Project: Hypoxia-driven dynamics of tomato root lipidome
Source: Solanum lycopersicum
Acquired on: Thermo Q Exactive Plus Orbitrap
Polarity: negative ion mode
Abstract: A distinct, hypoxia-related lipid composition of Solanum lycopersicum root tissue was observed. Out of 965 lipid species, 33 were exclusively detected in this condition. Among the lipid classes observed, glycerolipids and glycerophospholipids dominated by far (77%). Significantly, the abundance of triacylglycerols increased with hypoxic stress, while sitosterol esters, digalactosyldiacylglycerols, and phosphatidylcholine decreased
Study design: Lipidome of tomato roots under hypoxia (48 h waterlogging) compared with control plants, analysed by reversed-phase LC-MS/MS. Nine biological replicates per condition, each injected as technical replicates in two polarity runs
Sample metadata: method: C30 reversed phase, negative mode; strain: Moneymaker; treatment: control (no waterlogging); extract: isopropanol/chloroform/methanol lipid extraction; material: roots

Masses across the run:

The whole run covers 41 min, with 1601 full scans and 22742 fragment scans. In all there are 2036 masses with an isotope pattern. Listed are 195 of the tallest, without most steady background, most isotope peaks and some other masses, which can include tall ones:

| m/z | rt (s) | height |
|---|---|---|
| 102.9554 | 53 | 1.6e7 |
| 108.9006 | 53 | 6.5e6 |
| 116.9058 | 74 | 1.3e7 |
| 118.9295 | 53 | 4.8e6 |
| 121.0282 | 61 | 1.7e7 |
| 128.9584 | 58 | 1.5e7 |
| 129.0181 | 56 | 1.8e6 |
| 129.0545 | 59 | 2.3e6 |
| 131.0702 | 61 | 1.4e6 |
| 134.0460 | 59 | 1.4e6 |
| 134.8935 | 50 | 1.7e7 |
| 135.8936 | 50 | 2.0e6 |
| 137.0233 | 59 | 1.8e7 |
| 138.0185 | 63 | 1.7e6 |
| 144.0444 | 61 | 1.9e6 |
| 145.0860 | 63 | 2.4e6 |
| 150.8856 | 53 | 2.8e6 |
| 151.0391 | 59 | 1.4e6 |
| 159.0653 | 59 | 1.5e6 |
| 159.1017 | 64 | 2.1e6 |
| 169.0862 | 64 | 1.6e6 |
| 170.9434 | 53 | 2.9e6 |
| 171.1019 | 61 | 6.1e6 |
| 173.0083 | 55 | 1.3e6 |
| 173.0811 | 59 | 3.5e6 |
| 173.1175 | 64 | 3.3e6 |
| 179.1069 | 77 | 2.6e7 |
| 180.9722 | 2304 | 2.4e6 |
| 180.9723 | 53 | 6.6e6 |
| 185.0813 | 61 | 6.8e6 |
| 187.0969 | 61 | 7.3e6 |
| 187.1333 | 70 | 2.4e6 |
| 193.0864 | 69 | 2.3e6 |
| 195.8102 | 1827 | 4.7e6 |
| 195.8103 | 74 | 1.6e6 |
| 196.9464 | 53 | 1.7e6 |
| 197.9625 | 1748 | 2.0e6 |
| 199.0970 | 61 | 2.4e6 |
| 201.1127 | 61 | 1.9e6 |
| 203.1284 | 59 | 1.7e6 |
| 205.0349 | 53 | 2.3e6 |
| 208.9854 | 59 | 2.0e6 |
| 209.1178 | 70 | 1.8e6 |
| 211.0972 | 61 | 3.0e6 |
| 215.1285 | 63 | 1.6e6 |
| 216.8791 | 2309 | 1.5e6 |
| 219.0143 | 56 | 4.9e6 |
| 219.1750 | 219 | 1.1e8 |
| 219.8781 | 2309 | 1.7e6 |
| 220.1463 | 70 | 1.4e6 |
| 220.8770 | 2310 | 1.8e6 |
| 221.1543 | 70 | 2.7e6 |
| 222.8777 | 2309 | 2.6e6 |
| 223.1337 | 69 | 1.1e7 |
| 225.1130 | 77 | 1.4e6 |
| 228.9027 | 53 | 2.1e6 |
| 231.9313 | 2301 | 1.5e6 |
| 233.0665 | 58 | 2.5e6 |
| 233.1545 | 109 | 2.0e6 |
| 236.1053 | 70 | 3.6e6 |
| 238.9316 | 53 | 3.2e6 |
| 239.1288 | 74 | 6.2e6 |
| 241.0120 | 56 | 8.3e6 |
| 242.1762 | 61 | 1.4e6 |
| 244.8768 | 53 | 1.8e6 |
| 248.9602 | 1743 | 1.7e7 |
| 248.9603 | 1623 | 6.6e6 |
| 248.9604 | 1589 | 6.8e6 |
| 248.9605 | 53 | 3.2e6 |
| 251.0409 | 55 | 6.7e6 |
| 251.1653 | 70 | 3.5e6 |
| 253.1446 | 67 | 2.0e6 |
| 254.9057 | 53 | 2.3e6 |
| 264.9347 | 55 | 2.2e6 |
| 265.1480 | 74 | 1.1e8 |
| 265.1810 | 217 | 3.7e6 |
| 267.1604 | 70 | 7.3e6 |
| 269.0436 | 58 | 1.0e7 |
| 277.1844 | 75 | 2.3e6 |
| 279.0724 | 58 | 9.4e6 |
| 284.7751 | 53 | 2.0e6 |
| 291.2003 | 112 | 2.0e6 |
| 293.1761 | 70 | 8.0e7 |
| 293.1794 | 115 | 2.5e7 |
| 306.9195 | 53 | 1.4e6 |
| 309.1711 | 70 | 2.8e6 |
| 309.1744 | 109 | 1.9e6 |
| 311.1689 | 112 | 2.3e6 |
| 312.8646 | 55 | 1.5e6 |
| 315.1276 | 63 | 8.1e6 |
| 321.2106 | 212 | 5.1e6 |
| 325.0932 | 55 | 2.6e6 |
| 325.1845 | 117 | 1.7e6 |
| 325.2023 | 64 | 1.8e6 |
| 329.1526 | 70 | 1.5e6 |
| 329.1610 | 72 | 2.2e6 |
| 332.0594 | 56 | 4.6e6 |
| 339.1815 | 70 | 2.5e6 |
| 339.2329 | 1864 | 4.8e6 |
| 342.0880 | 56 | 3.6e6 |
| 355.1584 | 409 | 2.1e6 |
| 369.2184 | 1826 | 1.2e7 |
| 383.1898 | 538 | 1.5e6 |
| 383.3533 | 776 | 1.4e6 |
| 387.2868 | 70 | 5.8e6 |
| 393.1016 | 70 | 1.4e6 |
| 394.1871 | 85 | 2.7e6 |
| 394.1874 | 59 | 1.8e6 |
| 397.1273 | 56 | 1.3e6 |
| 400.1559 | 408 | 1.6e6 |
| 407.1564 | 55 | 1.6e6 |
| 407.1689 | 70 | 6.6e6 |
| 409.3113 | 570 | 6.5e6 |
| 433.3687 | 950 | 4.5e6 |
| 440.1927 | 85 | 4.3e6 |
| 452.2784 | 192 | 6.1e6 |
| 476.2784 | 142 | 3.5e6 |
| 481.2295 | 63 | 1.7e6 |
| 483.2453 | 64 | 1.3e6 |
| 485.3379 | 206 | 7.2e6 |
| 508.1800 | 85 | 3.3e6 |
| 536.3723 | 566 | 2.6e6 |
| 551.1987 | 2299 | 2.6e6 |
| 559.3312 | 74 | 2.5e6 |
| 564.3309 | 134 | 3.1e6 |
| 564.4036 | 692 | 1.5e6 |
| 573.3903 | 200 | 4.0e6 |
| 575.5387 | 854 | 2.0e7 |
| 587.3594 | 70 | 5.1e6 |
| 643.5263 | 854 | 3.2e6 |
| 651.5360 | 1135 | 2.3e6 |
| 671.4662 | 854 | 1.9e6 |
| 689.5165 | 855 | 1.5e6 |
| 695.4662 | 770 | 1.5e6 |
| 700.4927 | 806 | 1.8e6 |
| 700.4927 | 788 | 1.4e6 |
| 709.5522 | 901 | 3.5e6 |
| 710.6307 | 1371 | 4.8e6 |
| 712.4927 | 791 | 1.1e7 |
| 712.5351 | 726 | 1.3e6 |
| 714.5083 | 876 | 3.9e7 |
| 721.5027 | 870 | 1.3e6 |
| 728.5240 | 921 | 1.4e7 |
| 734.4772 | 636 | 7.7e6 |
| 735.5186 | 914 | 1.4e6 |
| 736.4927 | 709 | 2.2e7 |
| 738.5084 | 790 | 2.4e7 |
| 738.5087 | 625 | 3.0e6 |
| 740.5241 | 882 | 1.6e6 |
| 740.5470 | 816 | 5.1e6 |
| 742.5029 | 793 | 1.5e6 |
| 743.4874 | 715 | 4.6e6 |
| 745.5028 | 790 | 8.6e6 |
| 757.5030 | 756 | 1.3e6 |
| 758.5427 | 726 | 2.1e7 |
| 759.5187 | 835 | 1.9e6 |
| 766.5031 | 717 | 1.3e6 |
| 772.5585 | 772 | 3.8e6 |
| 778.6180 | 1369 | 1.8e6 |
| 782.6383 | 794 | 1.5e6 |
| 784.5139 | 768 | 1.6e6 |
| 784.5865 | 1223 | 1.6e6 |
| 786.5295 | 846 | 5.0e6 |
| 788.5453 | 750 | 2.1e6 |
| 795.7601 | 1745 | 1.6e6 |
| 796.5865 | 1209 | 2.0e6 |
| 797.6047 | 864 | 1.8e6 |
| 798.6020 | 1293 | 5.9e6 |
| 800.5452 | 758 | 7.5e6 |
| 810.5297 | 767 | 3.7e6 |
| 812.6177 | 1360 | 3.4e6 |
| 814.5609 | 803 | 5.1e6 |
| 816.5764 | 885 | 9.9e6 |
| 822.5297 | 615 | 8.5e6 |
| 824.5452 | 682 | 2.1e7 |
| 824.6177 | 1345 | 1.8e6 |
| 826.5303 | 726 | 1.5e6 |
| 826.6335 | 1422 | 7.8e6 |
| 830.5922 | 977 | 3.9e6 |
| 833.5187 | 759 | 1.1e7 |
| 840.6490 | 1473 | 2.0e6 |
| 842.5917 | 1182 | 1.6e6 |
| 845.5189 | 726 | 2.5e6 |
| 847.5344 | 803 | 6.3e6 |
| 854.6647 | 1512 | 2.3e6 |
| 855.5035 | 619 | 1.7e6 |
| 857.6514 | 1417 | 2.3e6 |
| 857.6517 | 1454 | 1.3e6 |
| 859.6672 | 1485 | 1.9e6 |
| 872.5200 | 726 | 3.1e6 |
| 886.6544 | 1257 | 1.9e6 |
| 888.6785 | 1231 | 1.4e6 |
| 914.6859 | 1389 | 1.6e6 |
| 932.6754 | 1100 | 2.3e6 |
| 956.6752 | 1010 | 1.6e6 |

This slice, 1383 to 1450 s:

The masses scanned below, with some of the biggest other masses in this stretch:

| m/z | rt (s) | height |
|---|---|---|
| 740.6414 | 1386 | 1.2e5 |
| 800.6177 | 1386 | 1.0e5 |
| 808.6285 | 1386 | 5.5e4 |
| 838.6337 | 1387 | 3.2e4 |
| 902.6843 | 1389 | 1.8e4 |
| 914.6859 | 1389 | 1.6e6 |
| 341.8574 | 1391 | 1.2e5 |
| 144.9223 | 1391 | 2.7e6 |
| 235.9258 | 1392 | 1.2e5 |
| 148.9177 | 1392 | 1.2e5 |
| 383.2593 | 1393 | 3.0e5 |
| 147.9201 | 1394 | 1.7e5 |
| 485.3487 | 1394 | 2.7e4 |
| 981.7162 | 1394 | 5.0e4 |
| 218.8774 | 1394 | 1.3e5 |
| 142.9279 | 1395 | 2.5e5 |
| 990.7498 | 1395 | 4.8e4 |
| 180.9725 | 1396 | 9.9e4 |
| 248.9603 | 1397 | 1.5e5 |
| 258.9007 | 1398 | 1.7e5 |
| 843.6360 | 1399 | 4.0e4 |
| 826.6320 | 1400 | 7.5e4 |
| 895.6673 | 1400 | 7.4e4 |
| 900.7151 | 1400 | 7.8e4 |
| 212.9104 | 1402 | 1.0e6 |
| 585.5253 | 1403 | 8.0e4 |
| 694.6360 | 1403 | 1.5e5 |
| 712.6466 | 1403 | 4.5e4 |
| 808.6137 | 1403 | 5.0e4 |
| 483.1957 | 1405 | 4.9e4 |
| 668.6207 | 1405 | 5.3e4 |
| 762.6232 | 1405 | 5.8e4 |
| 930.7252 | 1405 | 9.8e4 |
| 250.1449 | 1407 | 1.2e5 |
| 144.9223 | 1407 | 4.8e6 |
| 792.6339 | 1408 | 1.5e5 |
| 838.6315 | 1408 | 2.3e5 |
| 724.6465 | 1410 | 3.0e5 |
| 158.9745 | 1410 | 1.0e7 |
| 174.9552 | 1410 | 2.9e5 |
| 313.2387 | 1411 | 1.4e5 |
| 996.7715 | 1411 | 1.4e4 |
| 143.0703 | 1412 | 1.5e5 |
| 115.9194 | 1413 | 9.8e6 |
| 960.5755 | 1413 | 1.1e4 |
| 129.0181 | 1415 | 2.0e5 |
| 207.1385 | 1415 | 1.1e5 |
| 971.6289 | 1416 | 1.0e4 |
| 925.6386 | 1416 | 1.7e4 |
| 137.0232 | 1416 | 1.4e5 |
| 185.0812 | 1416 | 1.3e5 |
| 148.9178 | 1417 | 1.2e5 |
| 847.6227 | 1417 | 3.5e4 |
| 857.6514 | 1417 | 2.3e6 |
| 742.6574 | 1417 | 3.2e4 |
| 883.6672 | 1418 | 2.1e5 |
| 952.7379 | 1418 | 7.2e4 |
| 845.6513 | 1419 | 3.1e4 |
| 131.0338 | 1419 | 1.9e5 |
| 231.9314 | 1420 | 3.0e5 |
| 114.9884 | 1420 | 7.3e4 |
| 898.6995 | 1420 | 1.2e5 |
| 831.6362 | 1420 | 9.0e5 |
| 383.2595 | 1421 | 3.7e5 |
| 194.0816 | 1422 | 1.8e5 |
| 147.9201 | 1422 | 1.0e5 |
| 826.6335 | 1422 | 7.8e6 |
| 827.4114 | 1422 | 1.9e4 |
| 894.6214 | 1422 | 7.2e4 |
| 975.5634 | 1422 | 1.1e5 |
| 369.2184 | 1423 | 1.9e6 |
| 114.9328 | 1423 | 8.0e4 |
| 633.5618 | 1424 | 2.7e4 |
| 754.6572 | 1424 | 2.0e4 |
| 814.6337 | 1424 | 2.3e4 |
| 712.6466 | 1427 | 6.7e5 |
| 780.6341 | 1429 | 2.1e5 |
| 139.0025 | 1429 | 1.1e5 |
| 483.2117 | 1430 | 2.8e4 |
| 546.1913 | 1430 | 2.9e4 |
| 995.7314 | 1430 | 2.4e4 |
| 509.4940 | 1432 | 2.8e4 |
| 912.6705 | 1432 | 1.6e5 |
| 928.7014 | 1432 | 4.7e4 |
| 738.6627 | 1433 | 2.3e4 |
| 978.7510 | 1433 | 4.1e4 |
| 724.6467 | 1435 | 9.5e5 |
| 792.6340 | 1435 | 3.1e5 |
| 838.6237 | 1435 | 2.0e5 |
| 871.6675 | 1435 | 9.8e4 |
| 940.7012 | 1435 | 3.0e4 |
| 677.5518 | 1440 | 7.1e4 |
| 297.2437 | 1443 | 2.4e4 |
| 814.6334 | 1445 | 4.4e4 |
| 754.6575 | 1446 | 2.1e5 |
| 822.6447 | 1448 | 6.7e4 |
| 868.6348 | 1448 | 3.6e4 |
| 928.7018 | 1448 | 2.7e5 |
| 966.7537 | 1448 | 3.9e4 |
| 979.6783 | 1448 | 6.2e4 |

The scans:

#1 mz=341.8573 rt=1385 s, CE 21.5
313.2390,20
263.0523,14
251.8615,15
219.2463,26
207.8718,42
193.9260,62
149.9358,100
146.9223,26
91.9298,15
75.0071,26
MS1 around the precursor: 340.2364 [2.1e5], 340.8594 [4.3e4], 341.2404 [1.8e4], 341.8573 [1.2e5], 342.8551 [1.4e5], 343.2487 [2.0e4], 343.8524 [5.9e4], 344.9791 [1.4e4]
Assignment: Likely inorganic or metal-containing ion. Confidence 0.80.

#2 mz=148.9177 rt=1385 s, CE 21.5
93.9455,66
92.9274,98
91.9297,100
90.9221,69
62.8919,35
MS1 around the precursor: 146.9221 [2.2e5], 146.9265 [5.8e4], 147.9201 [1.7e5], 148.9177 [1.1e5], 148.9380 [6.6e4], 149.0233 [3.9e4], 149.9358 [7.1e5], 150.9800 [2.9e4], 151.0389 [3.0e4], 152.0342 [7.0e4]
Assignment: Likely inorganic or metal-containing ion. Confidence 0.80.

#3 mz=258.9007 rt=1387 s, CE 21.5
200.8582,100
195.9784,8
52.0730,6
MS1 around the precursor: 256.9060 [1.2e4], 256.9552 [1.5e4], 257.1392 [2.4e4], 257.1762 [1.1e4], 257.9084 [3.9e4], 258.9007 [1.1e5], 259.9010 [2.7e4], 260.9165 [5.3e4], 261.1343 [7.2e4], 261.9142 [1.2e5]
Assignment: Likely inorganic or metal-containing ion. This scan alone may not settle the call. Confidence 0.78.

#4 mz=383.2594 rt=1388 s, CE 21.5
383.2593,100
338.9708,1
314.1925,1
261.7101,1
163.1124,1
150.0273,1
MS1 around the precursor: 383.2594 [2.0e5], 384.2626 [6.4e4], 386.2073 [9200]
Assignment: Ion formula C25H35O3-; adduct and structure open. This scan alone may not settle the call.

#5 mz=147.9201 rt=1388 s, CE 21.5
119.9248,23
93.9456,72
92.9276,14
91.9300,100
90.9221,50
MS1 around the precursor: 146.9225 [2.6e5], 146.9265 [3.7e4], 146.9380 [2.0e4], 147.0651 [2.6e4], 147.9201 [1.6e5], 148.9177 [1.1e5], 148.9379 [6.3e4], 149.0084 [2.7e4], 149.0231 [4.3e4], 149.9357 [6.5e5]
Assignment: Likely inorganic or metal-containing ion. Confidence 0.80.

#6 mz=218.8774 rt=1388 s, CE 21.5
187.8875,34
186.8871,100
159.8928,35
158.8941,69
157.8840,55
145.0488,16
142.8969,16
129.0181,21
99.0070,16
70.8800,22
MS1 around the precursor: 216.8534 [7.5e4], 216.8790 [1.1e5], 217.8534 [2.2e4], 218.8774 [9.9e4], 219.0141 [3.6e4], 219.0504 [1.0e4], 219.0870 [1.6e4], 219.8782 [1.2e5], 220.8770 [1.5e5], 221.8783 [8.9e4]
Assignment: Likely inorganic or metal-containing ion. Confidence 0.80.

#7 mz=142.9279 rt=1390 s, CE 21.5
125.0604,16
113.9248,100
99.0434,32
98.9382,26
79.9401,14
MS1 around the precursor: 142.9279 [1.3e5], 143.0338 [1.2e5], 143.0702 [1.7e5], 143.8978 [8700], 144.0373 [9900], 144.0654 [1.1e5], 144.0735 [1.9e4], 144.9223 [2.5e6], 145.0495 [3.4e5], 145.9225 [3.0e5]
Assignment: Likely inorganic or metal-containing ion. Confidence 0.65. The spectrum may be mixed.

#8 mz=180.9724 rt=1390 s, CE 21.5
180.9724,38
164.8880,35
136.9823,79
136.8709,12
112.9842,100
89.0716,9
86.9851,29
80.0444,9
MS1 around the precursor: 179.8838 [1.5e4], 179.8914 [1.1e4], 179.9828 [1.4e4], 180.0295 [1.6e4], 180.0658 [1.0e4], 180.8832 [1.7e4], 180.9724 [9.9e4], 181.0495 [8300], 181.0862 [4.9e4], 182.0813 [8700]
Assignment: Likely inorganic or metal-containing ion. Confidence 0.80.

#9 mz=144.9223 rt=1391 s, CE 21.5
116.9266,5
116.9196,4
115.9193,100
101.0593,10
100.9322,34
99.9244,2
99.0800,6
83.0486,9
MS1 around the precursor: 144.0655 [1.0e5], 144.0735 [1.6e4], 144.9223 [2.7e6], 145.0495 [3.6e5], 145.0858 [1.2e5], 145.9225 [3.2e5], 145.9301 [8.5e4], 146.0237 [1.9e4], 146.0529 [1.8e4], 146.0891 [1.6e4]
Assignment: Likely inorganic or metal-containing ion. Confidence 0.80.

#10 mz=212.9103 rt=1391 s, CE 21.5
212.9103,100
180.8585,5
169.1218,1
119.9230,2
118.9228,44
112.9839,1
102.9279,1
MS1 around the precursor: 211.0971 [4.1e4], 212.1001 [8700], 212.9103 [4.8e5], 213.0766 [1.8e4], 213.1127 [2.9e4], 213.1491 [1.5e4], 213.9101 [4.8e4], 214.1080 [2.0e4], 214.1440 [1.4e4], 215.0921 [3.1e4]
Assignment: Likely inorganic or metal-containing ion. Confidence 0.80.

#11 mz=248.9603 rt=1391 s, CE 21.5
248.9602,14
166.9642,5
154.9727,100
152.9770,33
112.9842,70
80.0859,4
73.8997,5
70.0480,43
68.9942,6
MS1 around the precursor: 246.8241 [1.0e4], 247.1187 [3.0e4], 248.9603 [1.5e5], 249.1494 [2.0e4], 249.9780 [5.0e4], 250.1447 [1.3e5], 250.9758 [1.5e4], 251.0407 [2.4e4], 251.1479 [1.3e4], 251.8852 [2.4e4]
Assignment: Likely inorganic or metal-containing ion. Confidence 0.80.

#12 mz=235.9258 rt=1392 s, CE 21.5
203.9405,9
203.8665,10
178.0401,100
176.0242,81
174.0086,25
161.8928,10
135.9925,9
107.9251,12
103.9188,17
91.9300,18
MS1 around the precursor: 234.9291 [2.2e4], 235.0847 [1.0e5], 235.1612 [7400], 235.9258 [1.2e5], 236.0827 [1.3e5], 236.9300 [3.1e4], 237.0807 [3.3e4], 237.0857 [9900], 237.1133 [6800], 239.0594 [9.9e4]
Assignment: Likely inorganic or metal-containing ion. This scan alone may not settle the call. Confidence 0.78. The spectrum may be mixed.

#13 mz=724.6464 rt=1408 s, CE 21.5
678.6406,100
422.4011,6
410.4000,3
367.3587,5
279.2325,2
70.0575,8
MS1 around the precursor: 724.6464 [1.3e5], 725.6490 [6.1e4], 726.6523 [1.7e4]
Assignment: Ion formula C44H86NO6-; adduct and structure open. Confidence 1.00.
Annotated peaks:
m/z 678.6406 C43H84NO4- loss of CH2O2
m/z 422.4011 C27H52NO2-
m/z 367.3587 C24H47O2-

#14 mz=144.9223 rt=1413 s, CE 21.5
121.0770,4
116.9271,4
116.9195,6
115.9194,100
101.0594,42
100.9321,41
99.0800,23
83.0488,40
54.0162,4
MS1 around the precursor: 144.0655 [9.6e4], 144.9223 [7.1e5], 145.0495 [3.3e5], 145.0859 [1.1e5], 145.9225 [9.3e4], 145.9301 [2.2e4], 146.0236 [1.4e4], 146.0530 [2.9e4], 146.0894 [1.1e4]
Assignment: Likely inorganic or metal-containing ion. Confidence 0.80.

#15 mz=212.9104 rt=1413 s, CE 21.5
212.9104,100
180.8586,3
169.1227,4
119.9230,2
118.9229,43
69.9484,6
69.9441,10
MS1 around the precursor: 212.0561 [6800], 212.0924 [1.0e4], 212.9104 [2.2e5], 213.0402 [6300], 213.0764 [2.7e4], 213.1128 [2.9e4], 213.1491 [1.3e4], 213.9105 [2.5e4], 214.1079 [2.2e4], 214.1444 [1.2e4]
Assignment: Likely inorganic or metal-containing ion. Confidence 0.80.

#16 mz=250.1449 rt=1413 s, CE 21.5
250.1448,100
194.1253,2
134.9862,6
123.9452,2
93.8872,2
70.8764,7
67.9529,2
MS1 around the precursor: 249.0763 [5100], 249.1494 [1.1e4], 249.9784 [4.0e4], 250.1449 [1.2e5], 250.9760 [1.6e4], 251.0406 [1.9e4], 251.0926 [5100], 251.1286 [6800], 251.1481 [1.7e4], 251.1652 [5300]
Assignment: Likely inorganic or metal-containing ion. This scan alone may not settle the call. Confidence 0.78.

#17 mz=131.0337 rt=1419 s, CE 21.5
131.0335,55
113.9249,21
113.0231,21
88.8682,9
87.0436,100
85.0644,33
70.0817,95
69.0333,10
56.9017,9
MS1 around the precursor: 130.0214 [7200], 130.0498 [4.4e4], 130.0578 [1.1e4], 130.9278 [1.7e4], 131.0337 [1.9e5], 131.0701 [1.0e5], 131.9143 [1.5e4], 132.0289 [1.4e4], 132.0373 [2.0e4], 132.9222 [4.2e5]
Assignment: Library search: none. No confident formula. Losses from the precursor: H2O to 113.0231, CO2 to 87.0436.

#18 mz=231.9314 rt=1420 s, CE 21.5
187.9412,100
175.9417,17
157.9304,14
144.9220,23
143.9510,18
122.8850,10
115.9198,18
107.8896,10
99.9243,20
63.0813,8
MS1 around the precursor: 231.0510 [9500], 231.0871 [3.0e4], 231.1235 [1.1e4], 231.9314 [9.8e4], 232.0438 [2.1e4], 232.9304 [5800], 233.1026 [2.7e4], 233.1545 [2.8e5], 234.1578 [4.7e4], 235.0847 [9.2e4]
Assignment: Likely inorganic or metal-containing ion. Confidence 0.80.

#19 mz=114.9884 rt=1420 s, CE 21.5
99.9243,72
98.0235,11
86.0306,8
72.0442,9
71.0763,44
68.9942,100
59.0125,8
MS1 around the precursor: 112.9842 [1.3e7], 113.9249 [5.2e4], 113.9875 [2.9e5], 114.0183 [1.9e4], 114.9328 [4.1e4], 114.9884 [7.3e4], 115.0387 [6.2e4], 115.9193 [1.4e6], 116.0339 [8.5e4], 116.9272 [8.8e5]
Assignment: Likely inorganic or metal-containing ion. This scan alone may not settle the call. Confidence 0.78. The spectrum may be mixed.

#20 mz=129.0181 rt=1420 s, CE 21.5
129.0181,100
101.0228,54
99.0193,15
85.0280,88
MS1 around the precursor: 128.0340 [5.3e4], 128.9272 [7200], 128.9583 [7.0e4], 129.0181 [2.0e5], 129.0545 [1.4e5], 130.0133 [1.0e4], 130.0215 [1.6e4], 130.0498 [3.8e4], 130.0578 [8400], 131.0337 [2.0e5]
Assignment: Likely inorganic or metal-containing ion. This scan alone may not settle the call. Confidence 0.78. The spectrum may be mixed.

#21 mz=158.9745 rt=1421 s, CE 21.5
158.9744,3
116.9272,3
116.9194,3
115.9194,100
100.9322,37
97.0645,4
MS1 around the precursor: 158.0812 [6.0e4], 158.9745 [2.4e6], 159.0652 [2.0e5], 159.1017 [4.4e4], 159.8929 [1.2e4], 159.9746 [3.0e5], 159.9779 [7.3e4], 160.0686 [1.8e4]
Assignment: Likely inorganic or metal-containing ion. Confidence 0.80.

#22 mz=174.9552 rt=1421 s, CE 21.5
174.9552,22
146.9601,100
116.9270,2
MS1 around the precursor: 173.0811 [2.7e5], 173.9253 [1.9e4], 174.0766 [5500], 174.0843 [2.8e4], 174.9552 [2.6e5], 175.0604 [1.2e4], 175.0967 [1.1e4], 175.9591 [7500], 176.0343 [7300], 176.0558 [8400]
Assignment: Likely inorganic or metal-containing ion. Confidence 0.65.

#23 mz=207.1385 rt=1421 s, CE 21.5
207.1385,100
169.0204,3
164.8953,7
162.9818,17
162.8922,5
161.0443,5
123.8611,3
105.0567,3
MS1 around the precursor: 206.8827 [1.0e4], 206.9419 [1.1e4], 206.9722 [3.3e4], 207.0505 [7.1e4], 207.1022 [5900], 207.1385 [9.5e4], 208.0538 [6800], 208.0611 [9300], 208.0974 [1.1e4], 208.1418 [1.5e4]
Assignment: Likely inorganic or metal-containing ion. Confidence 0.80. The spectrum may be mixed.

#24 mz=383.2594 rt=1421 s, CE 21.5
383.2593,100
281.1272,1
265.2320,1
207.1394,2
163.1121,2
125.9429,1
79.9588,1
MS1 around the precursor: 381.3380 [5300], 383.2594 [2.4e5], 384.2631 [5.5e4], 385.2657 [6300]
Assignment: Ion formula probably C25H35O3-.

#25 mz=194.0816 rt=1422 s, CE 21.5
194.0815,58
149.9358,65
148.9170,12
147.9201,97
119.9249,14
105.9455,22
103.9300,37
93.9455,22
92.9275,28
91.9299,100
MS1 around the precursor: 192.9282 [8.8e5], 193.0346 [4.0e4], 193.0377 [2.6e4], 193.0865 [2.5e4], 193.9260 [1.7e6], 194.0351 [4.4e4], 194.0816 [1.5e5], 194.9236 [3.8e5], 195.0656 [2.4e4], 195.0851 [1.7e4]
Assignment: Likely inorganic or metal-containing ion. Confidence 0.80. The spectrum may be mixed.

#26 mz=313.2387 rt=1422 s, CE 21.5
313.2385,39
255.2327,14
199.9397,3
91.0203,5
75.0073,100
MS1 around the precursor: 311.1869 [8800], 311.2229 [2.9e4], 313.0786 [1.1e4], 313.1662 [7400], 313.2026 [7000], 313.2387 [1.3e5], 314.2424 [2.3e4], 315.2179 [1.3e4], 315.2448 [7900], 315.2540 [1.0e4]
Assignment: Ion C18H33O4-, likely [M-H]- of C18H34O4; structure open.

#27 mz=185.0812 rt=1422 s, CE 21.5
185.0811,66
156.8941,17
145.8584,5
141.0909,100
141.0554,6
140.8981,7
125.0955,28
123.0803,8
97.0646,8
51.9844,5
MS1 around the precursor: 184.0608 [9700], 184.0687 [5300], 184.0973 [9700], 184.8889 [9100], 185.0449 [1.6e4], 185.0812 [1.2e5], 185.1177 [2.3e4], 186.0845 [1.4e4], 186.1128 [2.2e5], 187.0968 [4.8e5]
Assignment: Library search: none. No confident formula. Losses from the precursor: CO2 to 141.0909.

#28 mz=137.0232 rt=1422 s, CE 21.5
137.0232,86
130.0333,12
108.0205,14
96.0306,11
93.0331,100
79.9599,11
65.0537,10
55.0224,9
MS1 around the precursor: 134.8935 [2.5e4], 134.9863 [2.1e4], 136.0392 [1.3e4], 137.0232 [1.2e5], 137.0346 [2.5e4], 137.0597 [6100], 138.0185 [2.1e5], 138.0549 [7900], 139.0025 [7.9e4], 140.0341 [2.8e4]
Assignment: Likely inorganic or metal-containing ion. This scan alone may not settle the call. Confidence 0.78.

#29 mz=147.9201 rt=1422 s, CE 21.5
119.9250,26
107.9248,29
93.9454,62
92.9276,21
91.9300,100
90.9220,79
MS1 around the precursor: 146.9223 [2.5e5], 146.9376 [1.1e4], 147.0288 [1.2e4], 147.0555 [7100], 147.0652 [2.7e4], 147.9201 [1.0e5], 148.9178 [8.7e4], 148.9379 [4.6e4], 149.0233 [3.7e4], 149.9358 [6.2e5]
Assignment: Likely inorganic or metal-containing ion. Confidence 0.80.

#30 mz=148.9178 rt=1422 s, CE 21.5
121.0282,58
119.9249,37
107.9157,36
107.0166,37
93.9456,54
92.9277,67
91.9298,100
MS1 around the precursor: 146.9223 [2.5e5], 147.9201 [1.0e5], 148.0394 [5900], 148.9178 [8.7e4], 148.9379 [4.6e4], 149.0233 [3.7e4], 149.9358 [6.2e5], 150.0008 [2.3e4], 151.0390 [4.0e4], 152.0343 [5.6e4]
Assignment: Likely inorganic or metal-containing ion. This scan alone may not settle the call. Confidence 0.78. The spectrum may be mixed.

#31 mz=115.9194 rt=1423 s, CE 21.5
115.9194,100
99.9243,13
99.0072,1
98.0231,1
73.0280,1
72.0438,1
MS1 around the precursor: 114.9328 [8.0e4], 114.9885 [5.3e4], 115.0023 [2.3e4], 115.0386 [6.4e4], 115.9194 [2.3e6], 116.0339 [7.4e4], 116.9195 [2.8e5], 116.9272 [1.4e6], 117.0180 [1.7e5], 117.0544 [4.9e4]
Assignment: Likely inorganic or metal-containing ion. Confidence 0.80.

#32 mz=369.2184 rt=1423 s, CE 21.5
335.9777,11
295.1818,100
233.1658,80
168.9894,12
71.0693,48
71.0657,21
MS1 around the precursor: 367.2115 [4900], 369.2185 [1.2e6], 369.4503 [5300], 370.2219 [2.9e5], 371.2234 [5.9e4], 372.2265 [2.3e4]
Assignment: Ion formula probably C22H29N2O3-. This scan alone may not settle the call. Confidence 0.87.
Annotated peaks:
m/z 295.1818 C19H23N2O- loss of C3H6O2
m/z 233.1658 C14H21N2O- loss of C8H8O2

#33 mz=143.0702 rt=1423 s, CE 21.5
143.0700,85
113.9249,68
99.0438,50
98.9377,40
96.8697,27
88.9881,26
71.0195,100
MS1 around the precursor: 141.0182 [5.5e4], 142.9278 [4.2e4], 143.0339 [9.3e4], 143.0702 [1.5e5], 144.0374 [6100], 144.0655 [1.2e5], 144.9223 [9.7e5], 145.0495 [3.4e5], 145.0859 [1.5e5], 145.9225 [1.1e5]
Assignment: Likely inorganic or metal-containing ion. This scan alone may not settle the call. Confidence 0.78.

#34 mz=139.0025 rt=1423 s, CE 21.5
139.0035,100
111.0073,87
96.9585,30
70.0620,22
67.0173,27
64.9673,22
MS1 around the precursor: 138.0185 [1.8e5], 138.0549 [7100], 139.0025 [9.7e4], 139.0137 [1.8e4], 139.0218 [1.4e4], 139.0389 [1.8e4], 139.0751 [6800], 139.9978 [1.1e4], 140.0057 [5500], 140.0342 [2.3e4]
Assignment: Likely inorganic or metal-containing ion. This scan alone may not settle the call. Confidence 0.78.

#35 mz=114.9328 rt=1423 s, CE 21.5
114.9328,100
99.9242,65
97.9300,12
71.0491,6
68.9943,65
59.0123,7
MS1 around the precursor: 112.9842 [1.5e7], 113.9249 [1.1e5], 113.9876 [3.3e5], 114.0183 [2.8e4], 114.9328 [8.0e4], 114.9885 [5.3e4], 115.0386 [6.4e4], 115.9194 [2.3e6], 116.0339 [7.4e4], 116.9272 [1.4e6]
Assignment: Likely inorganic or metal-containing ion. This scan alone may not settle the call. Confidence 0.78. The spectrum may be mixed.

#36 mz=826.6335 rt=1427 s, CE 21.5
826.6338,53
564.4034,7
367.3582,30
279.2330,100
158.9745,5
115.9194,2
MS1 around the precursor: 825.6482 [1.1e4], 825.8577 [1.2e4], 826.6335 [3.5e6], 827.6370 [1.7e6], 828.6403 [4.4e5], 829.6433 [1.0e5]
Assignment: [M-H]- of PE 18:2_24:0, C47H90NO8P (rule-based lipid annotation). Chain lengths come from the fragments; sn-positions and double-bond positions are open.
Annotated peaks:
m/z 826.6338 C47H89NO8P- (precursor)
m/z 564.4034 C29H59NO7P-
m/z 367.3582 C24H47O2-
m/z 279.2330 C18H31O2-

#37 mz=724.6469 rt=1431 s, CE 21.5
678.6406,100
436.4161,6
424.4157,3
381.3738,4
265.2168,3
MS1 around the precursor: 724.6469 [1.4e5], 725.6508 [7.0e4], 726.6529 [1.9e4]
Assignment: Ion formula C44H86NO6-; adduct and structure open. Confidence 1.00.
Annotated peaks:
m/z 678.6406 C43H84NO4- loss of CH2O2
m/z 436.4161 C28H54NO2-

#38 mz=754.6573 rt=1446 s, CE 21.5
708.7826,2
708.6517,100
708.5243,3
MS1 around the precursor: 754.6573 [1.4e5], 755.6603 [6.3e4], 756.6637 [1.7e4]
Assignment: Ion formula C45H88NO7-; adduct and structure open. Confidence 1.00.
Annotated peaks:
m/z 708.6517 C44H86NO5- loss of CH2O2

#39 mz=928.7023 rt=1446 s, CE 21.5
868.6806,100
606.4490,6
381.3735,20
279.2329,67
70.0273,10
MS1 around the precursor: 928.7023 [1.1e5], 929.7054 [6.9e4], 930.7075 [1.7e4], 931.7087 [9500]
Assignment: Lipid: PC 18:2_25:0 (C51H98NO8P, [M+HCOO]-). Chain lengths come from the fragments; sn-positions and double-bond positions are open.
Annotated peaks:
m/z 868.6806 C50H95NO8P- loss of C2H4O2
m/z 606.4490 C32H65NO7P-
m/z 381.3735 C25H49O2-
m/z 279.2329 C18H31O2-

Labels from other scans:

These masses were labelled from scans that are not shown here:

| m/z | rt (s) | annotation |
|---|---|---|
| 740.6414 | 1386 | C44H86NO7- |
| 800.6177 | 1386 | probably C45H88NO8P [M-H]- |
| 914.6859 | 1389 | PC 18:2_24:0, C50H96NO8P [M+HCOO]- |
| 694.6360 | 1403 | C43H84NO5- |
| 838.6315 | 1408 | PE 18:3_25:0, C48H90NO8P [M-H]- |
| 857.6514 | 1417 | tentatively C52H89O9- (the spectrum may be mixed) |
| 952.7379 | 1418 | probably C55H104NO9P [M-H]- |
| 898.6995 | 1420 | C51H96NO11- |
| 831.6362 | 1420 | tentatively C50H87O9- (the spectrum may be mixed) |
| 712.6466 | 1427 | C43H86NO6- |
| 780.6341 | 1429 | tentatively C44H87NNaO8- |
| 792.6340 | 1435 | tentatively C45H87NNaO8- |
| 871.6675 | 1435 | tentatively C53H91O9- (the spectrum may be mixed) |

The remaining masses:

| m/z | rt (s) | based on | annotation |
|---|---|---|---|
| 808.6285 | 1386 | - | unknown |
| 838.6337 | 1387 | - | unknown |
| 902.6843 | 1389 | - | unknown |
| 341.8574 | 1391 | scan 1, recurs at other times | probably an inorganic or metal-containing ion (perhaps background, or a peak's tail) |
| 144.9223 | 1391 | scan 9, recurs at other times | probably an inorganic or metal-containing ion (perhaps background, or a peak's tail) |
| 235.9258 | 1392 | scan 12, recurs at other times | probably an inorganic or metal-containing ion (perhaps background, or a peak's tail) |
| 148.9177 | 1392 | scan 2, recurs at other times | probably an inorganic or metal-containing ion (perhaps background, or a peak's tail) |
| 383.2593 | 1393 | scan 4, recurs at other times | probably C25H35O3- (perhaps background, or a peak's tail) |
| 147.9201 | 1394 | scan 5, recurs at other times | probably an inorganic or metal-containing ion (perhaps background, or a peak's tail) |
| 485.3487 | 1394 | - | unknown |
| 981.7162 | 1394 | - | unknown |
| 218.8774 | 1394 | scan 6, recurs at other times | probably an inorganic or metal-containing ion (perhaps background, or a peak's tail) |
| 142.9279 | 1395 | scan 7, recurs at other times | probably an inorganic or metal-containing ion (perhaps background, or a peak's tail) |
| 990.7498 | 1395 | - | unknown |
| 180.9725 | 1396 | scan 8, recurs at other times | probably an inorganic or metal-containing ion (perhaps background, or a peak's tail) |
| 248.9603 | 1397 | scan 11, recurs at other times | probably an inorganic or metal-containing ion (perhaps background, or a peak's tail) |
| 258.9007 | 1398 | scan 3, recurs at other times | probably an inorganic or metal-containing ion (perhaps background, or a peak's tail) |
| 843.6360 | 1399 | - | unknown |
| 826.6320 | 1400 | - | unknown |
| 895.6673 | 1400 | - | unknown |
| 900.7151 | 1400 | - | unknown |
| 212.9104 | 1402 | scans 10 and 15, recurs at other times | probably an inorganic or metal-containing ion (perhaps background, or a peak's tail) |
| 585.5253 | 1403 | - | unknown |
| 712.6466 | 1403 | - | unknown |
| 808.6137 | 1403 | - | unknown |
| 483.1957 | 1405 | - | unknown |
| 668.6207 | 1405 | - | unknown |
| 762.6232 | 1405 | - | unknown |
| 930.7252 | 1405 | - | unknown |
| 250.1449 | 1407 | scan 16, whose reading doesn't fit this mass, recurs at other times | unknown (perhaps background, or a peak's tail) |
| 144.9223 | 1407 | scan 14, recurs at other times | probably an inorganic or metal-containing ion (perhaps background, or a peak's tail) |
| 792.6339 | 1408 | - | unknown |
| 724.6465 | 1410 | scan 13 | C44H86NO6- |
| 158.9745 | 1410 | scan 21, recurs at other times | probably an inorganic or metal-containing ion (perhaps background, or a peak's tail) |
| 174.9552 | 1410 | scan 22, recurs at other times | probably an inorganic or metal-containing ion (perhaps background, or a peak's tail) |
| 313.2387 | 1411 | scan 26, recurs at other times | probably C18H34O4 [M-H]- (perhaps background, or a peak's tail) |
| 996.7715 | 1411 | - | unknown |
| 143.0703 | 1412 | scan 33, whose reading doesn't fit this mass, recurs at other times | unknown (perhaps background, or a peak's tail) |
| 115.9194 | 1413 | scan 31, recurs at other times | probably an inorganic or metal-containing ion (perhaps background, or a peak's tail) |
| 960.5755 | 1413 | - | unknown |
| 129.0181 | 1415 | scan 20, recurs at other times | probably an inorganic or metal-containing ion (perhaps background, or a peak's tail) |
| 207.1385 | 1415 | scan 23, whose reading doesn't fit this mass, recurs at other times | unknown (perhaps background, or a peak's tail) |
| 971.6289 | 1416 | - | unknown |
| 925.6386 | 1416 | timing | probably [M+HCOO+HCOONa]- of the molecule that gives 857.6514 (tentatively C51H88O7) |
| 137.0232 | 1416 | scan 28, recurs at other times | probably an inorganic or metal-containing ion (perhaps background, or a peak's tail) |
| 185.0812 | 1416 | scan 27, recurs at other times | unknown (perhaps background, or a peak's tail) |
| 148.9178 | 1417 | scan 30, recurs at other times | probably an inorganic or metal-containing ion (perhaps background, or a peak's tail) |
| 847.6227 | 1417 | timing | probably [M+Cl]- of the molecule that gives 857.6514 (tentatively C51H88O7) |
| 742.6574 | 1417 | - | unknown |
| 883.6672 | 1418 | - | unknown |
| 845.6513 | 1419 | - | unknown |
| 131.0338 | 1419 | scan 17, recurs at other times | unknown (perhaps background, or a peak's tail) |
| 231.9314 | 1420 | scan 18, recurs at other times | probably an inorganic or metal-containing ion (perhaps background, or a peak's tail) |
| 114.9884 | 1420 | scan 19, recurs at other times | probably an inorganic or metal-containing ion (perhaps background, or a peak's tail) |
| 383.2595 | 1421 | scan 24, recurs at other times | tentatively C25H35O3- (perhaps background, or a peak's tail) |
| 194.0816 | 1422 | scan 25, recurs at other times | probably an inorganic or metal-containing ion (perhaps background, or a peak's tail) |
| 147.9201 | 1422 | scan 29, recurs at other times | probably an inorganic or metal-containing ion (perhaps background, or a peak's tail) |
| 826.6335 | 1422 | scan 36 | PE 18:2_24:0, C47H90NO8P [M-H]- |
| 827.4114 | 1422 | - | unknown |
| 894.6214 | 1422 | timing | probably [M-H+HCOONa]- of the molecule that gives 826.6335 (PE 18:2_24:0) |
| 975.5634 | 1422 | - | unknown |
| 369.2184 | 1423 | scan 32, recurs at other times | tentatively C22H29N2O3- (perhaps background, or a peak's tail) |
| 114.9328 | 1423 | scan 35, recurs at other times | probably an inorganic or metal-containing ion (perhaps background, or a peak's tail) |
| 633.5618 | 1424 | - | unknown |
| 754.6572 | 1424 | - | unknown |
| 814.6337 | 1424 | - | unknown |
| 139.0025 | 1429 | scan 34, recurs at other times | probably an inorganic or metal-containing ion (perhaps background, or a peak's tail) |
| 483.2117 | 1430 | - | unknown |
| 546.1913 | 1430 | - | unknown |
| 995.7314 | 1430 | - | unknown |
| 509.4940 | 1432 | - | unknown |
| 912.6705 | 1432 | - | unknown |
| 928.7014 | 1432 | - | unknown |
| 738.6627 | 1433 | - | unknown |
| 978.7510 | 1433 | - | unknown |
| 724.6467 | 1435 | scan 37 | C44H86NO6- |
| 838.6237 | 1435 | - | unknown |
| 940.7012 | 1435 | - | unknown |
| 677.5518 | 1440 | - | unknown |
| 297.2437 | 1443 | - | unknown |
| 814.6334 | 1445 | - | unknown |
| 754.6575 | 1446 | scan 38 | C45H88NO7- |
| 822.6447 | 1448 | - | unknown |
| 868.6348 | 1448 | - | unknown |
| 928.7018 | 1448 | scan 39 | PC 18:2_25:0, C51H98NO8P [M+HCOO]- |
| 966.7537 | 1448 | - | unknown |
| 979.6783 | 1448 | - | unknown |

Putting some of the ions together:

- At 1417 s, 3 masses probably come from one molecule, C51H88O7: 857.6514 [M+HCOO]-, 847.6227 [M+Cl]- and 925.6386 [M+HCOO+HCOONa]-.
- At 1422 s, 2 masses probably come from one molecule, PE 18:2_24:0 (C47H90NO8P): 826.6335 [M-H]- and 894.6214 [M-H+HCOONa]-.